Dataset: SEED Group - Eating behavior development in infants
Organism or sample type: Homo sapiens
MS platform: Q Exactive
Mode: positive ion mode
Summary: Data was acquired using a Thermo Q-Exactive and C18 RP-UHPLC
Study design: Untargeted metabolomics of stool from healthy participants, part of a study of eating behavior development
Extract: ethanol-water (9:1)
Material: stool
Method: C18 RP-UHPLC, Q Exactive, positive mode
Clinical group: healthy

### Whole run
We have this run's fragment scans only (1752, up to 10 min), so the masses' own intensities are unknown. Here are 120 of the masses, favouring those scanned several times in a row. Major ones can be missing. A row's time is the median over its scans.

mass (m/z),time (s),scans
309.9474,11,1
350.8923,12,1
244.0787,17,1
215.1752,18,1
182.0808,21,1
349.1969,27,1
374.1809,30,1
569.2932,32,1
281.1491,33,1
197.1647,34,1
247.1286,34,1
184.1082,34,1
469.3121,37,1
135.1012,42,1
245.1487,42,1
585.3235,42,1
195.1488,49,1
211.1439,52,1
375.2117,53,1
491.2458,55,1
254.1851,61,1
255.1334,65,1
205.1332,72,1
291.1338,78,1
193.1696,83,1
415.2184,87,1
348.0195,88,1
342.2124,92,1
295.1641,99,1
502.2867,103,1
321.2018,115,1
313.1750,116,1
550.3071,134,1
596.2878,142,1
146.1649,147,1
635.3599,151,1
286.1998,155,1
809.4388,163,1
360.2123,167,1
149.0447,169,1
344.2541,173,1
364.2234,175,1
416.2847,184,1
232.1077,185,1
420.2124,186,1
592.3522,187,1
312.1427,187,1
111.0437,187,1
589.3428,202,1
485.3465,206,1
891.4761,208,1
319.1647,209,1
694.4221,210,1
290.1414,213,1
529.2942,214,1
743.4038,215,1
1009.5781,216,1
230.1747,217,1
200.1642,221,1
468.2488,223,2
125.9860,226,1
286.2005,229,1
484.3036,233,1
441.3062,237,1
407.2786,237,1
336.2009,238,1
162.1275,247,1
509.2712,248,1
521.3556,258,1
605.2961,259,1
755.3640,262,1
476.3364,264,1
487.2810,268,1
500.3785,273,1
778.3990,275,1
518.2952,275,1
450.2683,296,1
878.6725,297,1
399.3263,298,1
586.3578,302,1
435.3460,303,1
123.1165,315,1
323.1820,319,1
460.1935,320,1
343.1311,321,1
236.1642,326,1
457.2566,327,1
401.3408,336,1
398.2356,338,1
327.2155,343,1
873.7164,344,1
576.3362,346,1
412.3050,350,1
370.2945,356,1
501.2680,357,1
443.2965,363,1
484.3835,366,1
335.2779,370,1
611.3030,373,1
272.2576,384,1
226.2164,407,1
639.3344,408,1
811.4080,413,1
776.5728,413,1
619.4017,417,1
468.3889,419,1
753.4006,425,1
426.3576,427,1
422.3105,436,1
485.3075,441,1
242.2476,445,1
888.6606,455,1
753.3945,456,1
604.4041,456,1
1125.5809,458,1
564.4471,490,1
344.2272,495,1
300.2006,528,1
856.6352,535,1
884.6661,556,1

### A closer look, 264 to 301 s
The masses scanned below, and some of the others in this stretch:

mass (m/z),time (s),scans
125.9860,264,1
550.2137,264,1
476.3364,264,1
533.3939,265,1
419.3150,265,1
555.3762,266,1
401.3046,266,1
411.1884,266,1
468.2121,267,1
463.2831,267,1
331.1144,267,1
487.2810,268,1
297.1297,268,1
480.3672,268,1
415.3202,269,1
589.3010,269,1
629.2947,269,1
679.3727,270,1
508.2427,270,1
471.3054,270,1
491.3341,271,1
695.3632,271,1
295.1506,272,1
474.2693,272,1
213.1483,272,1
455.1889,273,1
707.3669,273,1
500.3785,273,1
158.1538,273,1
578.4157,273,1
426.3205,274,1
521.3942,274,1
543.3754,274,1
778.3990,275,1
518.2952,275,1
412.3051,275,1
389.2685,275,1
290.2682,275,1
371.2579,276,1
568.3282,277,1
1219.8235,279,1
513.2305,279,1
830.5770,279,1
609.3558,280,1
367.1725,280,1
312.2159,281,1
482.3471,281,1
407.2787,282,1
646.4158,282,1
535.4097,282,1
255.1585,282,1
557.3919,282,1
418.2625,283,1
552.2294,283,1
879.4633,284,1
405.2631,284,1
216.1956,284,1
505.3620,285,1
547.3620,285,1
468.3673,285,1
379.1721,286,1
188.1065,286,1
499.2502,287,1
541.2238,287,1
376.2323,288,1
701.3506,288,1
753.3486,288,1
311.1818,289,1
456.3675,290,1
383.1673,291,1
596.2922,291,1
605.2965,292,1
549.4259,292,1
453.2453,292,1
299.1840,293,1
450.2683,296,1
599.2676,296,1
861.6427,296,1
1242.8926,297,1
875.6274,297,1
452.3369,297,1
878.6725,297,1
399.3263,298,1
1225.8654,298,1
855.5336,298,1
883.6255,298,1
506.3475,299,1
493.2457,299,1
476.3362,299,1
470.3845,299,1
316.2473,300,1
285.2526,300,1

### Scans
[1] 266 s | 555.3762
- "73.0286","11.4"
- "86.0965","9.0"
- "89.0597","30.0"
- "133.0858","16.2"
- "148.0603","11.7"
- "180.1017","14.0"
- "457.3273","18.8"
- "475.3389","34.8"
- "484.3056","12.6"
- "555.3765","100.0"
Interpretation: Tentative composition C31H52N2NaO5+. Another ion of the same compound would help confirm this. (p = 0.81).
Peak formulas, by exact mass: 73.0286 C3H5O2+; 86.0965 C5H12N+; 148.0603 C5H10NO4+; 180.1017 C10H14NO2+; 457.3273 C27H46NaO4+; 475.3389 C27H48NaO5+; 555.3765 C31H52N2NaO5+ (precursor)

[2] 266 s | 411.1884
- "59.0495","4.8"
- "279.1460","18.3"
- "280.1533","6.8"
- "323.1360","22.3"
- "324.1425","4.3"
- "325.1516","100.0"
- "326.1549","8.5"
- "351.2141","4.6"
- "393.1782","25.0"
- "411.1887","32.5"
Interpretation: Tentative composition C21H28N2NaO5+. Another ion of the same compound would help confirm this. (p = 0.78).
Peak formulas, by exact mass: 59.0495 C3H7O+; 279.1460 C16H20N2NaO+; 280.1533 C15H22NO4+; 323.1360 C17H20N2NaO3+; 325.1516 C17H22N2NaO3+; 393.1782 C21H26N2NaO4+; 411.1887 C21H28N2NaO5+ (precursor)

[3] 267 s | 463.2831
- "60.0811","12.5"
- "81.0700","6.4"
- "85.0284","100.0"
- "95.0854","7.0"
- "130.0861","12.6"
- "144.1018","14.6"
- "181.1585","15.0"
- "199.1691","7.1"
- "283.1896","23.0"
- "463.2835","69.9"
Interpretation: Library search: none. Formula candidates: C22H43N2O6S+ 0.15. By mass alone: 144.1018 C7H14NO2+, 130.0861 C6H12NO2+, 95.0854 C7H11+, 85.0284 C4H5O2+, 81.0700 C6H9+, 60.0811 C3H10N+. Possible markers: 85.0284 (the acylcarnitine marker).

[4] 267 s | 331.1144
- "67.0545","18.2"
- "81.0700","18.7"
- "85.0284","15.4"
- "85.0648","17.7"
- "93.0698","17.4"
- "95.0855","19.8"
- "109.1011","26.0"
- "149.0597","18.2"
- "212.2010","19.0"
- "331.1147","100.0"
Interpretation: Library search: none. No formula scored well. By mass alone: 109.1011 C8H13+, 95.0855 C7H11+, 93.0698 C7H9+, 85.0648 C5H9O+, 85.0284 C4H5O2+, 81.0700 C6H9+, 67.0545 C5H7+.

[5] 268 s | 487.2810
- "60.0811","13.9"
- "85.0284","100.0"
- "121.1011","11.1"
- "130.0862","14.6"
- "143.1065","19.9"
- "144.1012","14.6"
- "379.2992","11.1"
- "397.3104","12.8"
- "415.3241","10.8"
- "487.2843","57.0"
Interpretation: Tentative composition C27H44KO5+. Another ion of the same compound would help confirm this. (p = 0.63).
Peak formulas, by exact mass: 85.0284 C4H5O2+; 121.1011 C9H13+; 143.1065 C8H15O2+; 379.2992 C27H39O+; 397.3104 C27H41O2+; 487.2843 C27H44KO5+ (precursor)

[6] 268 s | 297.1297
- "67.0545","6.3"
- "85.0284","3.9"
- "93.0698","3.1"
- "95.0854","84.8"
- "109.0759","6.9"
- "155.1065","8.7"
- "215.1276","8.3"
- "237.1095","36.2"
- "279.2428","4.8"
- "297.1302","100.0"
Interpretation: Likely formula C13H22O6 ([M+Na]+, ion C13H22NaO6+). (p = 0.85).
Structure candidates for C13H22O6 [M+Na]+, most likely first: (3,5-diacetyloxy-2,4-dimethylpentyl) acetate, CC(=O)OCC(C)C(OC(C)=O)C(C)COC(C)=O (5%); 2,2-bis(acetyloxymethyl)pentyl acetate, CCCC(COC(C)=O)(COC(C)=O)COC(C)=O (5%); 4,7-diacetyloxyheptyl acetate, CC(=O)OCCCC(CCCOC(C)=O)OC(C)=O (4%); other (86%)
Peak formulas, by exact mass: 67.0545 C5H7+; 85.0284 C4H5O2+; 95.0854 C7H11+; 155.1065 C9H15O2+; 215.1276 C11H19O4+; 237.1095 C11H18NaO4+; 297.1302 C13H22NaO6+ (precursor)

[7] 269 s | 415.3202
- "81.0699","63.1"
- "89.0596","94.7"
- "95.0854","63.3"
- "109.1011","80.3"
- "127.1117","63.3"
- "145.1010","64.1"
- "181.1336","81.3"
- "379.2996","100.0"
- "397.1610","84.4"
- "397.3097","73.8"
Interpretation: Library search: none. No formula scored well. Losses from the precursor: H2O to 397.3097, 2 H2O to 379.2996. By mass alone: 145.1010 C11H13+, 127.1117 C8H15O+, 109.1011 C8H13+, 95.0854 C7H11+, 89.0596 C4H9O2+, 81.0699 C6H9+. Possible markers: 89.0596 (polyethylene glycol unit).

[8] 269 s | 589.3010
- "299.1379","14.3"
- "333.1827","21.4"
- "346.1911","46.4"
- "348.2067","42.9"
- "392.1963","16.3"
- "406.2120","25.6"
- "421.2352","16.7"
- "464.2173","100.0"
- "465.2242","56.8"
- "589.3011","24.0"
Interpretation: Likely formula C33H40N4O6 ([M+H]+, ion C33H41N4O6+). (p = 0.75). Class: Tetrapyrroles and derivatives.
Structure candidates for C33H40N4O6 [M+H]+, most likely first: CC=C1C(=CC2=NC(=Cc3[nH]c(CC4NC(=O)C(CC)=C4C)c(C)c3CCC(=O)O)C(CCC(=O)O)=C2C)NC(=O)C1C (in silico) (10%); other (90%)
Peak formulas, by exact mass: 299.1379 C17H19N2O3+; 333.1827 C21H23N3O+•; 346.1911 C22H24N3O+; 348.2067 C22H26N3O+; 392.1963 C23H26N3O3+; 406.2120 C24H28N3O3+; 464.2173 C26H30N3O5+; 465.2242 C26H31N3O5+•; 589.3011 C33H41N4O6+ (precursor)

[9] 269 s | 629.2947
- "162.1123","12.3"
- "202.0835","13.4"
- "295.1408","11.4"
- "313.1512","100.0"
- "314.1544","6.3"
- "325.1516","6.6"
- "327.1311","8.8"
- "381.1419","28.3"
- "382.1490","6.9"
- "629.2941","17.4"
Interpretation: Likely formula C33H42N4O7 ([M+Na]+, ion C33H42N4NaO7+). (p = 0.82). Class: Tetrapyrroles and derivatives.
Peak formulas, by exact mass: 162.1123 C7H16NO3+; 202.0835 C10H13NNaO2+; 629.2941 C33H42N4NaO7+ (precursor)

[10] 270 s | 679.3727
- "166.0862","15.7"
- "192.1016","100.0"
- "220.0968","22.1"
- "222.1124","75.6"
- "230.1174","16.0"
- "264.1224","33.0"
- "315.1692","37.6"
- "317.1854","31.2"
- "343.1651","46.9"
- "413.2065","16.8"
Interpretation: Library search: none. No formula scored well.

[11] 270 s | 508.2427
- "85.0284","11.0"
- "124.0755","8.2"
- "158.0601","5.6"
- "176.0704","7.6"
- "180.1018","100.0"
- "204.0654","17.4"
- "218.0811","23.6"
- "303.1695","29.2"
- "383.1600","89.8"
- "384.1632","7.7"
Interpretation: Tentative composition C28H34N3O6+. (p = 0.63).
Peak formulas, by exact mass: 85.0284 C4H5O2+; 124.0755 C7H10NO+; 158.0601 C10H8NO+; 176.0704 C10H10NO2+; 180.1018 C10H14NO2+; 204.0654 C11H10NO3+; 218.0811 C12H12NO3+; 303.1695 C17H23N2O3+; 383.1600 C21H23N2O5+

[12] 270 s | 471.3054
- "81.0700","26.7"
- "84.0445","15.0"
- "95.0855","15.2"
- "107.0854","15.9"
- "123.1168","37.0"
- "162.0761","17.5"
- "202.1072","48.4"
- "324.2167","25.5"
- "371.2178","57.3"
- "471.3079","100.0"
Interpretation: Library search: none. Formula candidates: C24H43N2O7+ 0.55. If C24H43N2O7+: fragments: 371.2178 C18H31N2O6+, 324.2167 C18H30NO4+, 202.1072 C9H16NO4+, 162.0761 C6H12NO4+, 123.1168 C9H15+, 107.0854 C8H11+, 95.0855 C7H11+, 84.0445 C4H6NO+, 81.0700 C6H9+.

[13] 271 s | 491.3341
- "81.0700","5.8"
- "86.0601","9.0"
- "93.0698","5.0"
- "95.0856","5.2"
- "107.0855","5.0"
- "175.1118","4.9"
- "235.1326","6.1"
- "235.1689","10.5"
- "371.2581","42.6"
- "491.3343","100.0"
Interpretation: Likely formula C27H48O6 ([M+Na]+, ion C27H48NaO6+). (p = 0.88). Class: Steroids and steroid derivatives. Another ion of the same compound would help confirm this.
Peak formulas, by exact mass: 81.0700 C6H9+; 93.0698 C7H9+; 95.0856 C7H11+; 107.0855 C8H11+; 175.1118 C12H15O+; 235.1326 C14H19O3+; 235.1689 C15H23O2+; 371.2581 C24H35O3+; 491.3343 C27H48NaO6+ (precursor)

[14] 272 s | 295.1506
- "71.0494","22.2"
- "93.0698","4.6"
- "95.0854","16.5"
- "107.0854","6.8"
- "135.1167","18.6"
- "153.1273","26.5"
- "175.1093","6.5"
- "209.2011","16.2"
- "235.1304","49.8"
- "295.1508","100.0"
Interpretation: Likely formula C14H24O5 ([M+Na]+, ion C14H24NaO5+). A better scan would help confirm this. (p = 0.79).
Peak formulas, by exact mass: 71.0494 C4H7O+; 93.0698 C7H9+; 95.0854 C7H11+; 107.0854 C8H11+; 135.1167 C10H15+; 153.1273 C10H17O+; 175.1093 C10H16NaO+; 235.1304 C12H20NaO3+; 295.1508 C14H24NaO5+ (precursor)

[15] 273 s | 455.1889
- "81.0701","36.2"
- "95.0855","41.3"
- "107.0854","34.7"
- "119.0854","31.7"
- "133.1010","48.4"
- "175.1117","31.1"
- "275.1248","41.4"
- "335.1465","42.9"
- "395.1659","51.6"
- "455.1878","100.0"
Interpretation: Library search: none. No formula scored well. Losses from the precursor: C6H12O6 to 275.1248. By mass alone: 133.1010 C10H13+, 119.0854 C9H11+, 107.0854 C8H11+, 95.0855 C7H11+, 81.0701 C6H9+.

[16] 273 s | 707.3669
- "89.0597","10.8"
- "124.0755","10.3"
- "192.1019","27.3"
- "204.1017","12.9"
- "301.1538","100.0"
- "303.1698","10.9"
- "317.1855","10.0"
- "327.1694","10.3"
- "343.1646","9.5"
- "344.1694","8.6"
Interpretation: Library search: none. No formula scored well. By mass alone: 124.0755 C7H10NO+, 89.0597 C4H9O2+.

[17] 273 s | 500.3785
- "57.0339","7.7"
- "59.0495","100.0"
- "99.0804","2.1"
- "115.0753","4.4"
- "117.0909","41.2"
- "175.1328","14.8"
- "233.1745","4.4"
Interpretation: [M+NH4]+ of C24H50O9, probably PPG (8), CC(O)COC(C)COC(C)COC(C)COC(C)COC(C)COC(C)COC(C)CO. (p = 0.72). Class: Organooxygen compounds.
Structure candidates for C24H50O9 [M+NH4]+, most likely first: PPG (8), CC(O)COC(C)COC(C)COC(C)COC(C)COC(C)COC(C)COC(C)CO (72%); CC(O)COC(C)COC(C)COC(C)COCC(C)OCC(C)OCC(C)OCC(C)O (6%); other (22%)
Peak formulas, by exact mass: 57.0339 C3H5O+; 59.0495 C3H7O+; 115.0753 C6H11O2+; 117.0909 C6H13O2+; 175.1328 C9H19O3+; 233.1745 C12H25O4+

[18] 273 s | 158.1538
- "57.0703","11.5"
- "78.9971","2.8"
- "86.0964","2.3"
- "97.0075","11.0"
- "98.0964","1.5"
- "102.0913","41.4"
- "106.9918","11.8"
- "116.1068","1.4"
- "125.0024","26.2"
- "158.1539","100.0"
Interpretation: Likely formula C9H19NO ([M+H]+, ion C9H20NO+). (p = 0.83).
Peak formulas, by exact mass: 57.0703 C4H9+; 86.0964 C5H12N+; 102.0913 C5H12NO+; 158.1539 C9H20NO+ (precursor)

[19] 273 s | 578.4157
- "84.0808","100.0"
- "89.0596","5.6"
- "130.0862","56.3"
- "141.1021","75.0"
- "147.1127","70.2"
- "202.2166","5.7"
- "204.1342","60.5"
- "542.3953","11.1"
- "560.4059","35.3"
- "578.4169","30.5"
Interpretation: Likely formula C32H55N3O6 ([M+H]+, ion C32H56N3O6+). (p = 0.98). Class: Steroids and steroid derivatives.
Structure candidates for C32H55N3O6 [M+H]+, most likely first: CC(CCC(=O)NCC(=O)O)C1CCC2C3C(O)CC4CC(NC(CCCCN)C(=O)O)CCC4(C)C3CCC12C (10%); CC(CCC(=O)NCC(=O)O)C1CCC2C3C(O)CC4CC(NCCCCC(N)C(=O)O)CCC4(C)C3CCC12C (6%); CC(CCC(=O)NCC(=O)NC(CCCCN)C(=O)O)C1CCC2C3CC(O)C4CC(O)CCC4(C)C3CCC12C (in silico) (3%); other (81%)
Peak formulas, by exact mass: 84.0808 C5H10N+; 130.0862 C6H12NO2+; 141.1021 C7H13N2O+; 147.1127 C6H15N2O2+; 202.2166 C12H28NO+; 204.1342 C8H18N3O3+; 542.3953 C32H52N3O4+; 560.4059 C32H54N3O5+; 578.4169 C32H56N3O6+ (precursor)

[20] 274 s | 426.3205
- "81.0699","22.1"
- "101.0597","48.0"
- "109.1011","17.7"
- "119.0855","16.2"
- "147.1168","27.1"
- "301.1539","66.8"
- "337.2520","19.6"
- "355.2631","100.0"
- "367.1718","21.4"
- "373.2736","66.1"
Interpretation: Likely formula C24H40O5 ([M+NH4]+, ion C24H44NO5+). (p = 0.95). Class: Steroids and steroid derivatives.
Structure candidates for C24H40O5 [M+NH4]+, most likely first: Muricholic acid, CC(CCC(=O)O)C1CCC2C3C(O)C(O)C4CC(O)CCC4(C)C3CCC12C (8%); CC(CCC(=O)O)C1CCC2C3C(O)CC4CC(O)CCC4(C)C3C(O)CC12C (7%); CC(CCC(=O)O)C1C(O)CC2C3C(O)CC4CCCCC4(C)C3CC(O)C21C (5%); 6a,12a-Dihydroxylithocholic acid, CC(CCC(=O)O)C1CCC2C3CC(O)C4CC(O)CCC4(C)C3CC(O)C12C (4%); avicholic acid, CC(CCC(=O)O)C1C(O)CC2C3C(O)CC4CC(O)CCC4(C)C3CCC21C (4%); other (72%)
Peak formulas, by exact mass: 81.0699 C6H9+; 101.0597 C5H9O2+; 109.1011 C8H13+; 119.0855 C9H11+; 147.1168 C11H15+; 337.2520 C24H33O+; 355.2631 C24H35O2+; 373.2736 C24H37O3+

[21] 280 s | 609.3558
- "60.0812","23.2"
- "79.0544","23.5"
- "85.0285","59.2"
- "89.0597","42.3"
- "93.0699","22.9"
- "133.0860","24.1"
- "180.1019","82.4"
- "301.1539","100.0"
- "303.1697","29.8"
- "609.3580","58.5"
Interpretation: Tentative composition C32H53N2O7S+. Another ion of the same compound would help confirm this. (p = 0.87).
Peak formulas, by exact mass: 60.0812 C3H10N+; 79.0544 C6H7+; 85.0285 C4H5O2+; 93.0699 C7H9+; 180.1019 C10H14NO2+; 301.1539 C17H21N2O3+; 303.1697 C17H23N2O3+; 609.3580 C32H53N2O7S+ (precursor)

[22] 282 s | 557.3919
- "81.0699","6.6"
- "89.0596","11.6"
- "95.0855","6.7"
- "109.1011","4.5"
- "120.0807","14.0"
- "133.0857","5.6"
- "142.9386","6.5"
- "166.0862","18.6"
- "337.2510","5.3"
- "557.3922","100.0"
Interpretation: Tentative composition C31H54N2NaO5+. Another ion of the same compound would help confirm this. (p = 0.68).
Peak formulas, by exact mass: 81.0699 C6H9+; 95.0855 C7H11+; 109.1011 C8H13+; 120.0807 C8H10N+; 166.0862 C9H12NO2+; 337.2510 C22H34NaO+; 557.3922 C31H54N2NaO5+ (precursor)

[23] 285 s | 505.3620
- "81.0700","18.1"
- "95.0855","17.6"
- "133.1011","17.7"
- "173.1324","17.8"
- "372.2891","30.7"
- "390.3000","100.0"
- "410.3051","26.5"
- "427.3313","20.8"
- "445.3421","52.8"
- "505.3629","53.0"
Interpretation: Tentative composition C29H49N2O5+. (p = 0.60).
Peak formulas, by exact mass: 81.0700 C6H9+; 95.0855 C7H11+; 133.1011 C10H13+; 173.1324 C13H17+; 372.2891 C24H38NO2+; 390.3000 C24H40NO3+; 410.3051 C27H40NO2+; 427.3313 C27H43N2O2+; 445.3421 C27H45N2O3+; 505.3629 C29H49N2O5+ (precursor)

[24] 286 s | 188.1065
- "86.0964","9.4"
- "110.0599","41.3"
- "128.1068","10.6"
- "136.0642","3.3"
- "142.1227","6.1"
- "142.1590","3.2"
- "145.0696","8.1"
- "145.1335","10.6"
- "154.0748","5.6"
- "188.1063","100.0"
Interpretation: Likely formula C12H13NO ([M+H]+, ion C12H14NO+).

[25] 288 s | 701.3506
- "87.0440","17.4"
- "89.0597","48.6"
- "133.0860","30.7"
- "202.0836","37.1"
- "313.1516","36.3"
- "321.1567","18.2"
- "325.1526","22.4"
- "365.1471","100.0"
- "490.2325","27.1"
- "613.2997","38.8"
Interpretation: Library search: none. No formula scored well. By mass alone: 133.0860 C6H13O3+, 89.0597 C4H9O2+, 87.0440 C4H7O2+. Possible markers: 133.0860 (polyethylene glycol unit), 89.0597 (polyethylene glycol unit).

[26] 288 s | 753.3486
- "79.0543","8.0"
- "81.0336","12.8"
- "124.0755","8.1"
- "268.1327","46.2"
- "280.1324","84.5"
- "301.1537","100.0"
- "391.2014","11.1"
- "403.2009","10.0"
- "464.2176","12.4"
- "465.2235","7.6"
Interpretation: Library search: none. No formula scored well. By mass alone: 124.0755 C7H10NO+, 81.0336 C5H5O+, 79.0543 C6H7+.

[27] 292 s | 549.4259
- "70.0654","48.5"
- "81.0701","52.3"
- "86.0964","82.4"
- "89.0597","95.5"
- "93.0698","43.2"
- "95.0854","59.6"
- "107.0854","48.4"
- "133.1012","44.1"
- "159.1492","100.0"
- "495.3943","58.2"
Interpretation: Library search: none. No formula scored well. Losses from the precursor: 3 H2O to 495.3943. By mass alone: 159.1492 C8H19N2O+, 133.1012 C10H13+, 107.0854 C8H11+, 95.0854 C7H11+, 93.0698 C7H9+, 89.0597 C4H9O2+, 86.0964 C5H12N+, 81.0701 C6H9+, 70.0654 C4H8N+. Possible markers: 89.0597 (polyethylene glycol unit), 86.0964 (leucine or isoleucine immonium), 70.0654 (proline immonium).

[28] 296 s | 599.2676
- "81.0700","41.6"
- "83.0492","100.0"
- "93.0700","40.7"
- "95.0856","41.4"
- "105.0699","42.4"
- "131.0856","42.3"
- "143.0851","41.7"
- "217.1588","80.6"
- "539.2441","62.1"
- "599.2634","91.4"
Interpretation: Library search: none. No formula scored well. By mass alone: 143.0851 C11H11+, 131.0856 C10H11+, 105.0699 C8H9+, 95.0856 C7H11+, 93.0700 C7H9+, 83.0492 C5H7O+, 81.0700 C6H9+.

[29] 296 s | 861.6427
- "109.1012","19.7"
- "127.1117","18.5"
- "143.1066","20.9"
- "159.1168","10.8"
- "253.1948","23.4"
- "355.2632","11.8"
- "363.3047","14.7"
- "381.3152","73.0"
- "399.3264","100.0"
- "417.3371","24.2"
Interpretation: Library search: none. No formula scored well. By mass alone: 159.1168 C12H15+, 143.1066 C8H15O2+, 127.1117 C8H15O+, 109.1012 C8H13+.

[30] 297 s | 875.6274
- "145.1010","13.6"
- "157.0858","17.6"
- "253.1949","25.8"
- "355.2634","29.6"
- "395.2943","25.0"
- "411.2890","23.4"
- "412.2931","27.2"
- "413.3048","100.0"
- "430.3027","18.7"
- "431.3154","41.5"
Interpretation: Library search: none. No formula scored well. By mass alone: 157.0858 C8H13O3+, 145.1010 C11H13+.

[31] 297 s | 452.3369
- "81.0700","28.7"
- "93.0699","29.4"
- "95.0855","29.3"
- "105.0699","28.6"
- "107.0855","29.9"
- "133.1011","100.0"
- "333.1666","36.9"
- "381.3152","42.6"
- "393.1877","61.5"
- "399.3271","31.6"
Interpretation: Tentative composition C26H46NO5+. (p = 0.63).
Peak formulas, by exact mass: 81.0700 C6H9+; 93.0699 C7H9+; 95.0855 C7H11+; 105.0699 C8H9+; 107.0855 C8H11+; 133.1011 C10H13+

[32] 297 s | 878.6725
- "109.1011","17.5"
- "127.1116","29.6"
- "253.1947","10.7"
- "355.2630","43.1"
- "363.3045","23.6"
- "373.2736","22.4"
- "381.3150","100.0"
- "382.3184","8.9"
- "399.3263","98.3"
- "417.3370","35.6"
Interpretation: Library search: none. No formula scored well. By mass alone: 127.1116 C8H15O+, 109.1011 C8H13+.

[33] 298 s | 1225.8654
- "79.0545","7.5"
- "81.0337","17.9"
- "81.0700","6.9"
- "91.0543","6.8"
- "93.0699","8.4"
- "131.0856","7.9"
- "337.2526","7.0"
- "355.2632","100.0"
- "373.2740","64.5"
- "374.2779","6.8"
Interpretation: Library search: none. No formula scored well. By mass alone: 131.0856 C10H11+, 93.0699 C7H9+, 91.0543 C7H7+, 81.0700 C6H9+, 81.0337 C5H5O+, 79.0545 C6H7+.

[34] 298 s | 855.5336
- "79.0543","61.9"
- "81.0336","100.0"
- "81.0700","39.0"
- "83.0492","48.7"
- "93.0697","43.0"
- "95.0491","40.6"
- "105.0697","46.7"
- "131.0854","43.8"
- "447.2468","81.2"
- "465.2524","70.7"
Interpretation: Tentative composition C48H80KO10+. Another ion of the same compound would help confirm this. (p = 0.89).
Peak formulas, by exact mass: 79.0543 C6H7+; 81.0336 C5H5O+; 81.0700 C6H9+; 83.0492 C5H7O+; 93.0697 C7H9+; 95.0491 C6H7O+; 105.0697 C8H9+; 131.0854 C10H11+

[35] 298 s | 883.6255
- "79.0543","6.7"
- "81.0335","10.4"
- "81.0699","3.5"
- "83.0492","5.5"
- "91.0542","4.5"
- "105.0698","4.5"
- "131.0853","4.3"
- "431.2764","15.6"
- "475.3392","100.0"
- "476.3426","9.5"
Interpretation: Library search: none. No formula scored well. By mass alone: 83.0492 C5H7O+, 81.0335 C5H5O+, 79.0543 C6H7+.

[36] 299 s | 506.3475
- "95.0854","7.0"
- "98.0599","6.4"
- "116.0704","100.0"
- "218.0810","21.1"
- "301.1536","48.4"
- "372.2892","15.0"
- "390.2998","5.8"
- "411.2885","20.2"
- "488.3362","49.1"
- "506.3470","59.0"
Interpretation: Tentative composition C29H48NO6+. (p = 0.70).
Peak formulas, by exact mass: 95.0854 C7H11+; 98.0599 C5H8NO+; 116.0704 C5H10NO2+; 218.0810 C12H12NO3+; 372.2892 C24H38NO2+; 390.2998 C24H40NO3+; 411.2885 C27H39O3+; 488.3362 C29H46NO5+; 506.3470 C29H48NO6+ (precursor)

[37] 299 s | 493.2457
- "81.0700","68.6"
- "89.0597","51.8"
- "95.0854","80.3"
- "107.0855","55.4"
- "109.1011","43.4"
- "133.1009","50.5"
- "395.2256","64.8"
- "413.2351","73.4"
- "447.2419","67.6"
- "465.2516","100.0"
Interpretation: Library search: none. Formula candidates: C25H38N2O6P+ 0.09. Losses from the precursor: CO to 465.2516, CH2O2 to 447.2419. By mass alone: 133.1009 C10H13+, 109.1011 C8H13+, 107.0855 C8H11+, 95.0854 C7H11+, 89.0597 C4H9O2+, 81.0700 C6H9+. Possible markers: 89.0597 (polyethylene glycol unit).

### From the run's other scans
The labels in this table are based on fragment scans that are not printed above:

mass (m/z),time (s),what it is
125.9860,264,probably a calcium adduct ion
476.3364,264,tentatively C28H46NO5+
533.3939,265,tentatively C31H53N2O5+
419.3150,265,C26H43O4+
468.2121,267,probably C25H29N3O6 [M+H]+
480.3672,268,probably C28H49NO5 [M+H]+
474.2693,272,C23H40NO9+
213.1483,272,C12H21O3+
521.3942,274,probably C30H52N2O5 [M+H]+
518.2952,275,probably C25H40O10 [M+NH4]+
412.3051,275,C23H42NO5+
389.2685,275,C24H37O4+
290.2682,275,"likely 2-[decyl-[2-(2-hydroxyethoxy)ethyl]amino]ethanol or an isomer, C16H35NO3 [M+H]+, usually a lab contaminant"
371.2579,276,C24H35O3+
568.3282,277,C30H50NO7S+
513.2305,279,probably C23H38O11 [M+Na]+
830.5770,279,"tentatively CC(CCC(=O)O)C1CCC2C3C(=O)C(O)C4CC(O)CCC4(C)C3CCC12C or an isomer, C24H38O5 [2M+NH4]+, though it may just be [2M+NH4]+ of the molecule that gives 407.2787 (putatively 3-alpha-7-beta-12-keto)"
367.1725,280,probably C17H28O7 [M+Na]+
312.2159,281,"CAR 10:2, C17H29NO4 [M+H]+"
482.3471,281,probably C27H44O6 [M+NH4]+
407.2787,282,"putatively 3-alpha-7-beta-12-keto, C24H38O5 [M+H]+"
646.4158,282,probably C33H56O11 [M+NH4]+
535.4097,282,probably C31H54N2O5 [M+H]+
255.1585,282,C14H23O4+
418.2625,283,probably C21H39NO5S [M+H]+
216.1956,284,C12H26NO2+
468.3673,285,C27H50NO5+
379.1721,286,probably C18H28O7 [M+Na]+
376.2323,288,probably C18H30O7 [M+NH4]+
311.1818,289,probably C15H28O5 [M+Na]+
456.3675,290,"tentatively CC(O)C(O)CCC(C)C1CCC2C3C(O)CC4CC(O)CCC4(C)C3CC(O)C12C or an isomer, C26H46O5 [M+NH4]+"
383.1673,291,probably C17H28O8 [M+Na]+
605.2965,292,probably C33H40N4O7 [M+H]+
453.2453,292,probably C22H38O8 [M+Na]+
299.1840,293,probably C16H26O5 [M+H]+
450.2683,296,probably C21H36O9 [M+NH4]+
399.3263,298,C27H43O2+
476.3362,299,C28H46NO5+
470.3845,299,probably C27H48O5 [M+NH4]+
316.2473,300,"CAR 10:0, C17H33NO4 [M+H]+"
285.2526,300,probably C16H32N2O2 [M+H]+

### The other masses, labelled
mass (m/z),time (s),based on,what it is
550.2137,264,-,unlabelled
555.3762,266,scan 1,tentatively C31H52N2NaO5+
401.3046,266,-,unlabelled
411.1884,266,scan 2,tentatively C21H28N2NaO5+
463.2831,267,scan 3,unlabelled
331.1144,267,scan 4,unlabelled
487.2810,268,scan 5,tentatively C27H44KO5+
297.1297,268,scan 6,probably C13H22O6 [M+Na]+
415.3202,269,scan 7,unlabelled
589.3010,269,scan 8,probably C33H40N4O6 [M+H]+
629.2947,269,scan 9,probably C33H42N4O7 [M+Na]+
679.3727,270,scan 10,unlabelled
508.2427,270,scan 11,tentatively C28H34N3O6+
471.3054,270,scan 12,unlabelled
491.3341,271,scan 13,probably C27H48O6 [M+Na]+
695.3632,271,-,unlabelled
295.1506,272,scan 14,probably C14H24O5 [M+Na]+
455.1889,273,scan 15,unlabelled
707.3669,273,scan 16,unlabelled
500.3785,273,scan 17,"likely PPG (8), C24H50O9 [M+NH4]+, usually a lab contaminant"
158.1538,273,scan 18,probably C9H19NO [M+H]+
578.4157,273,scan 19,probably C32H55N3O6 [M+H]+
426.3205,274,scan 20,probably C24H40O5 [M+NH4]+
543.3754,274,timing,probably [M+Na]+ of the molecule that gives 521.3942 (C30H52N2O5)
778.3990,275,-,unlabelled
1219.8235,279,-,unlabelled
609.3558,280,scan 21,tentatively C32H53N2O7S+
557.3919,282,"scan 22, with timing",probably [M+Na]+ of the molecule that gives 535.4097 (C31H54N2O5)
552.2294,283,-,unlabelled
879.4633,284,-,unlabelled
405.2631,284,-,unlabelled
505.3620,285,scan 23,tentatively C29H49N2O5+
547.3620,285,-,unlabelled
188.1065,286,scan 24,probably C12H13NO [M+H]+
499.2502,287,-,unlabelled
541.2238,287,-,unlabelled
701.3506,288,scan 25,unlabelled
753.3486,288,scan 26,unlabelled
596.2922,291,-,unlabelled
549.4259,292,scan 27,unlabelled
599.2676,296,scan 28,unlabelled
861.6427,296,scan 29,unlabelled
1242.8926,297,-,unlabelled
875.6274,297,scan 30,unlabelled
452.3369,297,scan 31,tentatively C26H46NO5+
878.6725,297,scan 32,unlabelled
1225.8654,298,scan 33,unlabelled
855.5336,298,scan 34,tentatively C48H80KO10+
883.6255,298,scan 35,unlabelled
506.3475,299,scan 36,tentatively C29H48NO6+
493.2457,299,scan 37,unlabelled

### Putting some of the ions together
- At 274 s, 2 masses probably come from one molecule, C30H52N2O5: 521.3942 [M+H]+ and 543.3754 [M+Na]+.
- At 282 s, 2 masses probably come from one molecule, C31H54N2O5: 535.4097 [M+H]+ and 557.3919 [M+Na]+.